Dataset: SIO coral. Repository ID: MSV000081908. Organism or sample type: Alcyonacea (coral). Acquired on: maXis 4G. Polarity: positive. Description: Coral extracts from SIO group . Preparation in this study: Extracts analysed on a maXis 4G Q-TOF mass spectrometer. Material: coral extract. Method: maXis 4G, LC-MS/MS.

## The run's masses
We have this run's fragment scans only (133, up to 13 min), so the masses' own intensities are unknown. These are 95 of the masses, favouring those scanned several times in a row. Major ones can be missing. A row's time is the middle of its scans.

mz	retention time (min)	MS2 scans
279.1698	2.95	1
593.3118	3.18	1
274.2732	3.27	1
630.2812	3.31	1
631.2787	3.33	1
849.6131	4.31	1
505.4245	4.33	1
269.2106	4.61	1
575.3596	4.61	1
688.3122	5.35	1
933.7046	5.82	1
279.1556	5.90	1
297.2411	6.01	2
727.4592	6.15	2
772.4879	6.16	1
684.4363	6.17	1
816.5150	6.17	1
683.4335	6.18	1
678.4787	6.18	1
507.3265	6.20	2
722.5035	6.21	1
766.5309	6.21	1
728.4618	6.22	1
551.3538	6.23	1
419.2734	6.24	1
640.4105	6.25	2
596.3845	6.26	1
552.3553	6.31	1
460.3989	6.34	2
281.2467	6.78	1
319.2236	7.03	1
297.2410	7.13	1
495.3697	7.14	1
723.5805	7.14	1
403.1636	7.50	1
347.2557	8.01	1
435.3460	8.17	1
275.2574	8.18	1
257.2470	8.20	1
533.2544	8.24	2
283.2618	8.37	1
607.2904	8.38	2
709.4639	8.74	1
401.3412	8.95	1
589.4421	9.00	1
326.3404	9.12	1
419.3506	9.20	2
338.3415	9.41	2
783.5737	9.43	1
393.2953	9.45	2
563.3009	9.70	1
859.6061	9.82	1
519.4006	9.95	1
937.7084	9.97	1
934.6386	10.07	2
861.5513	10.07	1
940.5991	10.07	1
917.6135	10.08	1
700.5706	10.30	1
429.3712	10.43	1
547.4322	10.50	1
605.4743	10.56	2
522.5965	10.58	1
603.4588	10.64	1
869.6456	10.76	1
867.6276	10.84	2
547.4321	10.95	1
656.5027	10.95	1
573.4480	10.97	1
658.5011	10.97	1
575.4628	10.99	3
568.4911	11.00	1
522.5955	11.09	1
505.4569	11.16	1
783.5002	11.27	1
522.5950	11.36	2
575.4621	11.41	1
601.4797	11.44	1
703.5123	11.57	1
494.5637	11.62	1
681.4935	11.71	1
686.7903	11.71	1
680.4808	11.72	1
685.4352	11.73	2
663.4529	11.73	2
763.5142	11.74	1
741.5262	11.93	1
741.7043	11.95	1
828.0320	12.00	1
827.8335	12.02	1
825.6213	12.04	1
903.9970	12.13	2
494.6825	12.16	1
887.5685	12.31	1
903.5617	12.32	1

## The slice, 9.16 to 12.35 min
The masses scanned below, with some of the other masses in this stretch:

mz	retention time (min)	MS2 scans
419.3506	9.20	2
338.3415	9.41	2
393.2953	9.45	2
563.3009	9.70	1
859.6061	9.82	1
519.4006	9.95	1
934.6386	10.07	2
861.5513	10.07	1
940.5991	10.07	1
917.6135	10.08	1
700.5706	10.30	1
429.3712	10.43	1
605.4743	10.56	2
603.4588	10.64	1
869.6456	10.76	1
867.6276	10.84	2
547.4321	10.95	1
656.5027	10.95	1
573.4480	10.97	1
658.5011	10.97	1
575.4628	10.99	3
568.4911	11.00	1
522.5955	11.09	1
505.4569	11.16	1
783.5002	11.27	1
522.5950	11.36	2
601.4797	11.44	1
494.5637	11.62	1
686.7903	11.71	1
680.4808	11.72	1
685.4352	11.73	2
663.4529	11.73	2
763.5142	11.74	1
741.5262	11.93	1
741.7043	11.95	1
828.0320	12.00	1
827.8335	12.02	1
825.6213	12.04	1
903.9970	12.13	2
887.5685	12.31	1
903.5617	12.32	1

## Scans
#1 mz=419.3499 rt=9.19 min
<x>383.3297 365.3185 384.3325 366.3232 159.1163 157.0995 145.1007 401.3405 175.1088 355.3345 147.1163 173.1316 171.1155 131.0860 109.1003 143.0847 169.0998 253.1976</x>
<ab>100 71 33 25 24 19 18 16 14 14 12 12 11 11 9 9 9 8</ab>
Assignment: Likely formula C27H46O3 ([M+H]+, ion C27H47O3+). Estimated probability 0.93.
Peak assignments: 401.3405 C27H45O2+ | 383.3297 C27H43O+ | 365.3185 C27H41+ | 355.3345 C26H43+ | 173.1316 C13H17+ | 171.1155 C13H15+ | 169.0998 C13H13+ | 159.1163 C12H15+ | 147.1163 C11H15+ | 145.1007 C11H13+ | 143.0847 C11H11+ | 131.0860 C10H11+ | 109.1003 C8H13+

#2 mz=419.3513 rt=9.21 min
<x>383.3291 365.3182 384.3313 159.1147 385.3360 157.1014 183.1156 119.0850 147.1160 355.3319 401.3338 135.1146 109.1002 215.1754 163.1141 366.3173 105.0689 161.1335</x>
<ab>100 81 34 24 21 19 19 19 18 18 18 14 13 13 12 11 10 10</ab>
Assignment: The ion is C27H47O3+. Estimated probability 0.99.
Peak assignments: 383.3291 C27H43O+ | 365.3182 C27H41+ | 183.1156 C14H15+ | 157.1014 C12H13+ | 147.1160 C11H15+ | 119.0850 C9H11+ | 109.1002 C8H13+ | 105.0689 C8H9+

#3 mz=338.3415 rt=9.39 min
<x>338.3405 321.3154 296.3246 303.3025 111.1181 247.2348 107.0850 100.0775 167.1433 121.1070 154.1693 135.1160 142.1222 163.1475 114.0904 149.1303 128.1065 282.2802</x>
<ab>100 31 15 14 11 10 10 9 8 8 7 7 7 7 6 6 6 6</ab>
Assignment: A weak lead: FA 22:1 amide, C22H43NO, [M+H]+. Estimated probability 0.55.
Peak assignments: 338.3405 C22H44NO+ precursor | 321.3154 C22H41O+ | 303.3025 C22H39+ | 167.1433 C11H19O+ | 163.1475 C12H19+ | 142.1222 C8H16NO+ | 135.1160 C10H15+ | 128.1065 C7H14NO+ | 114.0904 C6H12NO+ | 107.0850 C8H11+

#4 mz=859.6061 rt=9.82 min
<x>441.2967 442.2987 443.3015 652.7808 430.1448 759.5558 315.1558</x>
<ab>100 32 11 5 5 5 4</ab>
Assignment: The ion is C52H84NaO8+. Estimated probability 0.99.
Peak assignments: 759.5558 C49H75O6+ | 315.1558 C17H24NaO4+

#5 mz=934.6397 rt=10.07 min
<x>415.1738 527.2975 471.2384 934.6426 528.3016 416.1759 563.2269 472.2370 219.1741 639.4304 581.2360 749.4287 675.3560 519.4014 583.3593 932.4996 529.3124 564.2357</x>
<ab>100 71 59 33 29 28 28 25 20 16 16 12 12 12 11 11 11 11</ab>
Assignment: Ion formula probably C56H88NO10+. This ion alone may not settle the call. Estimated probability 0.81.
Peak assignments: 934.6426 C56H88NO10+ precursor | 639.4304 C35H61NO9+• | 583.3593 C35H51O7+ | 581.2360 C32H37O10+ | 564.2357 C32H36O9+• | 529.3124 C31H45O7+ | 527.2975 C31H43O7+ | 519.4014 C32H55O5+ | 472.2370 C34H32O2+• | 415.1738 C23H27O7+ | 219.1741 C15H23O+

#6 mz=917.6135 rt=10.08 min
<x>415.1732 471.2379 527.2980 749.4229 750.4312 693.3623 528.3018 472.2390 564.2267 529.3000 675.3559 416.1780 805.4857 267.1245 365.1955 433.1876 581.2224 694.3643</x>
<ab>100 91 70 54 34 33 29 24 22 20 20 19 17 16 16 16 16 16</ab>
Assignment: Tentatively CC(C)(C)c1cc(CCC(=O)OCC(CO)(COC(=O)CCc2cc(C(C)(C)C)c(O)c(C(C)(C)C)c2)COC(=O)CCc2cc(C(C)(C)C)c(O)c(C(C)(C)C)c2)cc(C(C)(C)C)c1O (C56H84O10, [M+H]+). Estimated probability 0.63.
Possible structures for C56H84O10 [M+H]+ (probability): 0.63 CC(C)(C)c1cc(CCC(=O)OCC(CO)(COC(=O)CCc2cc(C(C)(C)C)c(O)c(C(C)(C)C)c2)COC(=O)CCc2cc(C(C)(C)C)c(O)c(C(C)(C)C)c2)cc(C(C)(C)C)c1O | 0.37 other
Peak assignments: 805.4857 C48H69O10+ | 750.4312 C44H62O10+• | 749.4229 C44H61O10+ | 693.3623 C40H53O10+ | 527.2980 C31H43O7+ | 471.2379 C27H35O7+ | 415.1732 C23H27O7+ | 365.1955 C20H29O6+

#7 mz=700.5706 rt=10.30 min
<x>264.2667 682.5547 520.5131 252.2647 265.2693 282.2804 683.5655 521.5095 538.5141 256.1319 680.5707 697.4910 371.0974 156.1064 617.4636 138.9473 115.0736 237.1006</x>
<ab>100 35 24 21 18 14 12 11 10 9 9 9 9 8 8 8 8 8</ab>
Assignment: [M+H]+ of HexCer 18:1;O2/16:0, C40H77NO8 (rule-based lipid annotation). Double-bond positions are not determined.
Peak assignments: 264.2667 C18H34N+ | 256.1319 C16H18NO2+

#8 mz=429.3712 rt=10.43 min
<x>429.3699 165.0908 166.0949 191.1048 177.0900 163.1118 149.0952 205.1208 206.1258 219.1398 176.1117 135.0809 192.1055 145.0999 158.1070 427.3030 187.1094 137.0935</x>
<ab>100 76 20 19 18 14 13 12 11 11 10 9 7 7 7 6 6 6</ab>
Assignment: The ion is C29H49O2+. Estimated probability 0.97.
Peak assignments: 429.3699 C29H49O2+ precursor | 205.1208 C13H17O2+ | 177.0900 C11H13O2+ | 165.0908 C10H13O2+ | 163.1118 C11H15O+ | 149.0952 C10H13O+ | 145.0999 C11H13+ | 135.0809 C9H11O+

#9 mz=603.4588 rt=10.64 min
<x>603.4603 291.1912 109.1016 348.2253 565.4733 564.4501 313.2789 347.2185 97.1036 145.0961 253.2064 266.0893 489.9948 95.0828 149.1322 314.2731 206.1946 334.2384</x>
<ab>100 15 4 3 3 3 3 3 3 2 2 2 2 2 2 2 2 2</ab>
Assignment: Ion formula probably C35H64NaO6+.

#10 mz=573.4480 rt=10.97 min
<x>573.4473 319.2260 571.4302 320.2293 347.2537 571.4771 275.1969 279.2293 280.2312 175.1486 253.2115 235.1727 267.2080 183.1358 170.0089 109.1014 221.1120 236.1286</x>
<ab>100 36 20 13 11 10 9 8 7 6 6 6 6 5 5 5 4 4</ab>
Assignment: Ion formula probably C34H62NaO5+. This ion alone may not settle the call.

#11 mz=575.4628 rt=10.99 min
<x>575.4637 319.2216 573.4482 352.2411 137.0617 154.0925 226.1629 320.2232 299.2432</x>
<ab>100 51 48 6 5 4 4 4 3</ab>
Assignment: Ion formula probably C34H64NaO5+.

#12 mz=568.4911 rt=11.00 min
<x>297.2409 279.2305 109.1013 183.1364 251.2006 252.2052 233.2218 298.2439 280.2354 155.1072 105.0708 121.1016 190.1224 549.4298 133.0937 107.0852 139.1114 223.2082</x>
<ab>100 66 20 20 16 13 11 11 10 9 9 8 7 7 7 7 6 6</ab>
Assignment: Ion formula probably C34H66NO5+. Estimated probability 0.70.
Peak assignments: 297.2409 C18H33O3+ | 279.2305 C18H31O2+ | 251.2006 C16H27O2+ | 190.1224 C12H16NO+ | 183.1364 C11H19O2+ | 139.1114 C9H15O+ | 121.1016 C9H13+ | 109.1013 C8H13+ | 107.0852 C8H11+

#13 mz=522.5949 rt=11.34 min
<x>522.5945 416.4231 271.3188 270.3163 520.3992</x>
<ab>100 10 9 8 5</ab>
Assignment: The ion is C36H76N+. A better scan would help confirm this.

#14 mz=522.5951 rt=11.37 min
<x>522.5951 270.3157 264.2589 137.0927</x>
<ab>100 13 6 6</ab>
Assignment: The ion is C36H76N+. Estimated probability 0.92.
Peak assignments: 522.5951 C36H76N+ precursor | 270.3157 C18H40N+

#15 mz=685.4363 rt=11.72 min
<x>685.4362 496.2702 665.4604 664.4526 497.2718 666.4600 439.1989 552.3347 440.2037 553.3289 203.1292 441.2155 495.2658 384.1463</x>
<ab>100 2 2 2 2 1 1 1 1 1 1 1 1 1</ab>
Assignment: [M+Na]+ of C42H63O4P, probably Tris(2,4-di-tert-butylphenyl)phosphate, CC(C)(C)c1ccc(OP(=O)(Oc2ccc(C(C)(C)C)cc2C(C)(C)C)Oc2ccc(C(C)(C)C)cc2C(C)(C)C)c(C(C)(C)C)c1.

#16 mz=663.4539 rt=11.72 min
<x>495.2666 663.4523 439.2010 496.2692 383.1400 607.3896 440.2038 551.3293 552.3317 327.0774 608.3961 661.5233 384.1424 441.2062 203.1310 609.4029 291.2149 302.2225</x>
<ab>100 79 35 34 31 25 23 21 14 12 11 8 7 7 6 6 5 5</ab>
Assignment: Appears at about the same time as scan 15, and together they fit one molecule, C42H63O4P, as [M+Na]+ there and [M+H]+ here. Level 2: Tris(2,4-di-tert-butylphenyl)phosphate | C42H63O4P | [M+H]+ | CC(C)(C)c1ccc(OP(=O)(Oc2ccc(C(C)(C)C)cc2C(C)(C)C)Oc2ccc(C(C)(C)C)cc2C(C)(C)C)c(C(C)(C)C)c1.
Peak assignments: 663.4523 C42H64O4P+ precursor | 609.4029 C38H58O4P+ | 608.3961 C38H57O4P+• | 607.3896 C38H56O4P+ | 552.3317 C34H49O4P+• | 551.3293 C34H48O4P+ | 495.2666 C30H40O4P+ | 439.2010 C26H32O4P+ | 383.1400 C22H24O4P+ | 327.0774 C18H16O4P+

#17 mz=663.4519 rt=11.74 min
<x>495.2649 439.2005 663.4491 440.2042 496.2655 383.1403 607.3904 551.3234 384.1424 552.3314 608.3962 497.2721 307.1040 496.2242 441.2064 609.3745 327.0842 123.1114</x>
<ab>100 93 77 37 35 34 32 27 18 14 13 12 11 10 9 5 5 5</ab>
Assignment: Comes out with scan 15, and together they fit one molecule, C42H63O4P, as [M+Na]+ there and [M+H]+ here. [M+H]+, C42H63O4P, CC(C)(C)c1ccc(OP(=O)(Oc2ccc(C(C)(C)C)cc2C(C)(C)C)Oc2ccc(C(C)(C)C)cc2C(C)(C)C)c(C(C)(C)C)c1, Tris(2,4-di-tert-butylphenyl)phosphate [level 2].
Peak assignments: 663.4491 C42H64O4P+ precursor | 607.3904 C38H56O4P+ | 495.2649 C30H40O4P+ | 439.2005 C26H32O4P+ | 383.1403 C22H24O4P+

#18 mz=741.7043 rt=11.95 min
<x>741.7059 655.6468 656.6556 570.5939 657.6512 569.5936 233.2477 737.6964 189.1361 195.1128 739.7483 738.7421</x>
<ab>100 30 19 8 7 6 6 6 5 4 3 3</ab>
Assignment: Formula candidates: C45H93N2O5+ 0.11.

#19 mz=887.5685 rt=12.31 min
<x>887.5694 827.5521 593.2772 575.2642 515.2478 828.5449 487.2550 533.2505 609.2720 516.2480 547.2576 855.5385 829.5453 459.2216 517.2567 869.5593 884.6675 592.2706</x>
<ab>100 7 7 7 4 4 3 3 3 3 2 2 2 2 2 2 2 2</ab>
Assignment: Ion formula probably C55H75N4O6+. Estimated probability 0.58.
Possible structures for C55H74N4O6 [M+H]+ (probability): 0.10 Bacteriochlorophyll B, CC=C1c2cc3[nH]c4c(c3C)C(=O)C(C(=O)OC)c4c3nc(cc4[nH]c(cc(n2)C1C)c(C(C)=O)c4C)C(C)C3CCC(=O)OCC=C(C)CCCC(C)CCCC(C)CCCC(C)C | 0.07 C=CC1=C(C)c2cc3[nH]c(c4c5[nH]c(cc6nc(cc1n2)C(CO)=C6CC)c(C)c5C(O)=C4C(=O)OC)C(CCC(=O)OCC=C(C)CCCC(C)CCCC(C)CCCC(C)C)C3C | 0.06 C=Cc1c(C)c2cc3nc(c4c5[nH]c(cc6nc(cc1[nH]2)C(CO)=C6CC)c(C)c5C(O)=C4C(=O)OC)C(CCC(=O)OCC=C(C)CCCC(C)CCCC(C)CCCC(C)C)C3C | 0.05 C=Cc1c(C)c2cc3nc(c4c5[nH]c(cc6nc(cc1[nH]2)C(=CO)C6CC)c(C)c5C(=O)C4C(=O)OC)C(CCC(=O)OCC=C(C)CCCC(C)CCCC(C)CCCC(C)C)C3C | 0.05 C=Cc1c(=CO)c2cc3nc(c4c5nc(cc6[nH]c(cc1[nH]2)c(C)c6CC)=C(C)C5=C(O)C4C(=O)OC)C(CCC(=O)OCC=C(C)CCCC(C)CCCC(C)CCCC(C)C)C3C | 0.67 other
Peak assignments: 887.5694 C55H75N4O6+ precursor | 869.5593 C55H73N4O5+ | 855.5385 C54H71N4O5+ | 829.5453 C54H73N2O5+ | 828.5449 C54H72N2O5+• | 609.2720 C35H37N4O6+ | 593.2772 C35H37N4O5+ | 592.2706 C37H38NO6+ | 575.2642 C35H35N4O4+ | 547.2576 C35H35N2O4+ | 516.2480 C30H34N3O5+ | 459.2216 C23H31N4O6+

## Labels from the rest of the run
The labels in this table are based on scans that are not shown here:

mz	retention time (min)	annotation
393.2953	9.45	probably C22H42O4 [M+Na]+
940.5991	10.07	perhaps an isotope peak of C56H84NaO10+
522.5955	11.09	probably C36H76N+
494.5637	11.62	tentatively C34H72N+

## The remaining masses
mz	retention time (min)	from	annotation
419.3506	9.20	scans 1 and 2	probably C27H46O3 [M+H]+
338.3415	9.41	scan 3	tentatively FA 22:1 amide, C22H43NO [M+H]+, usually a lab contaminant
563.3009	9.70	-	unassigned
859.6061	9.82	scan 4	C52H84NaO8+
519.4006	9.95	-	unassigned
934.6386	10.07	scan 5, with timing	probably [M+NH4]+ of the molecule that gives 917.6135 (C56H84O10), usually a lab contaminant
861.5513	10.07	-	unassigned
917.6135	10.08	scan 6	tentatively CC(C)(C)c1cc(CCC(=O)OCC(CO)(COC(=O)CCc2cc(C(C)(C)C)c(O)c(C(C)(C)C)c2)COC(=O)CCc2cc(C(C)(C)C)c(O)c(C(C)(C)C)c2)cc(C(C)(C)C)c1O, C56H84O10 [M+H]+, usually a lab contaminant
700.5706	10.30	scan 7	HexCer 18:1;O2/16:0, C40H77NO8 [M+H]+
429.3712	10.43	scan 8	C29H49O2+
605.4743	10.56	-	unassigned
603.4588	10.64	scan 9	tentatively C35H64NaO6+
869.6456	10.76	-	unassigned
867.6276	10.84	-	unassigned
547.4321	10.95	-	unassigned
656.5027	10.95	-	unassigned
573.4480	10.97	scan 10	tentatively C34H62NaO5+
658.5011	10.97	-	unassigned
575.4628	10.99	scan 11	tentatively C34H64NaO5+
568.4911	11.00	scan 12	tentatively C34H66NO5+
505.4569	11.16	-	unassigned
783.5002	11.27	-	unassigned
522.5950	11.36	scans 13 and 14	probably C36H76N+
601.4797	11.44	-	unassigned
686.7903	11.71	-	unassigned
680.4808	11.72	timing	probably [M+NH4]+ of the molecule that gives 663.4529 (putatively Tris(2,4-di-tert-butylphenyl)phosphate), usually a lab contaminant
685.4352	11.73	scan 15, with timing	probably [M+Na]+ of the molecule that gives 663.4529 (putatively Tris(2,4-di-tert-butylphenyl)phosphate), usually a lab contaminant
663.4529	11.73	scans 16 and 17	putatively Tris(2,4-di-tert-butylphenyl)phosphate, C42H63O4P [M+H]+, usually a lab contaminant
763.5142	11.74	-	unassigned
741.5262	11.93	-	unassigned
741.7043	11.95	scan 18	unassigned
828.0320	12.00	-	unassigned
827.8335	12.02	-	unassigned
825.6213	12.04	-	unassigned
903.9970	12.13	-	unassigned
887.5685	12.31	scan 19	tentatively C55H75N4O6+
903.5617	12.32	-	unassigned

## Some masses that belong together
- At 10.08 min, 2 masses probably come from one molecule, tentatively CC(C)(C)c1cc(CCC(=O)OCC(CO)(COC(=O)CCc2cc(C(C)(C)C)c(O)c(C(C)(C)C)c2)COC(=O)CCc2cc(C(C)(C)C)c(O)c(C(C)(C)C)c2)cc(C(C)(C)C)c1O (C56H84O10), usually a lab contaminant: 917.6135 [M+H]+ and 934.6386 [M+NH4]+.
- At 11.73 min, 3 masses probably come from one molecule, putatively Tris(2,4-di-tert-butylphenyl)phosphate (C42H63O4P), usually a lab contaminant: 663.4529 [M+H]+, 685.4352 [M+Na]+ and 680.4808 [M+NH4]+.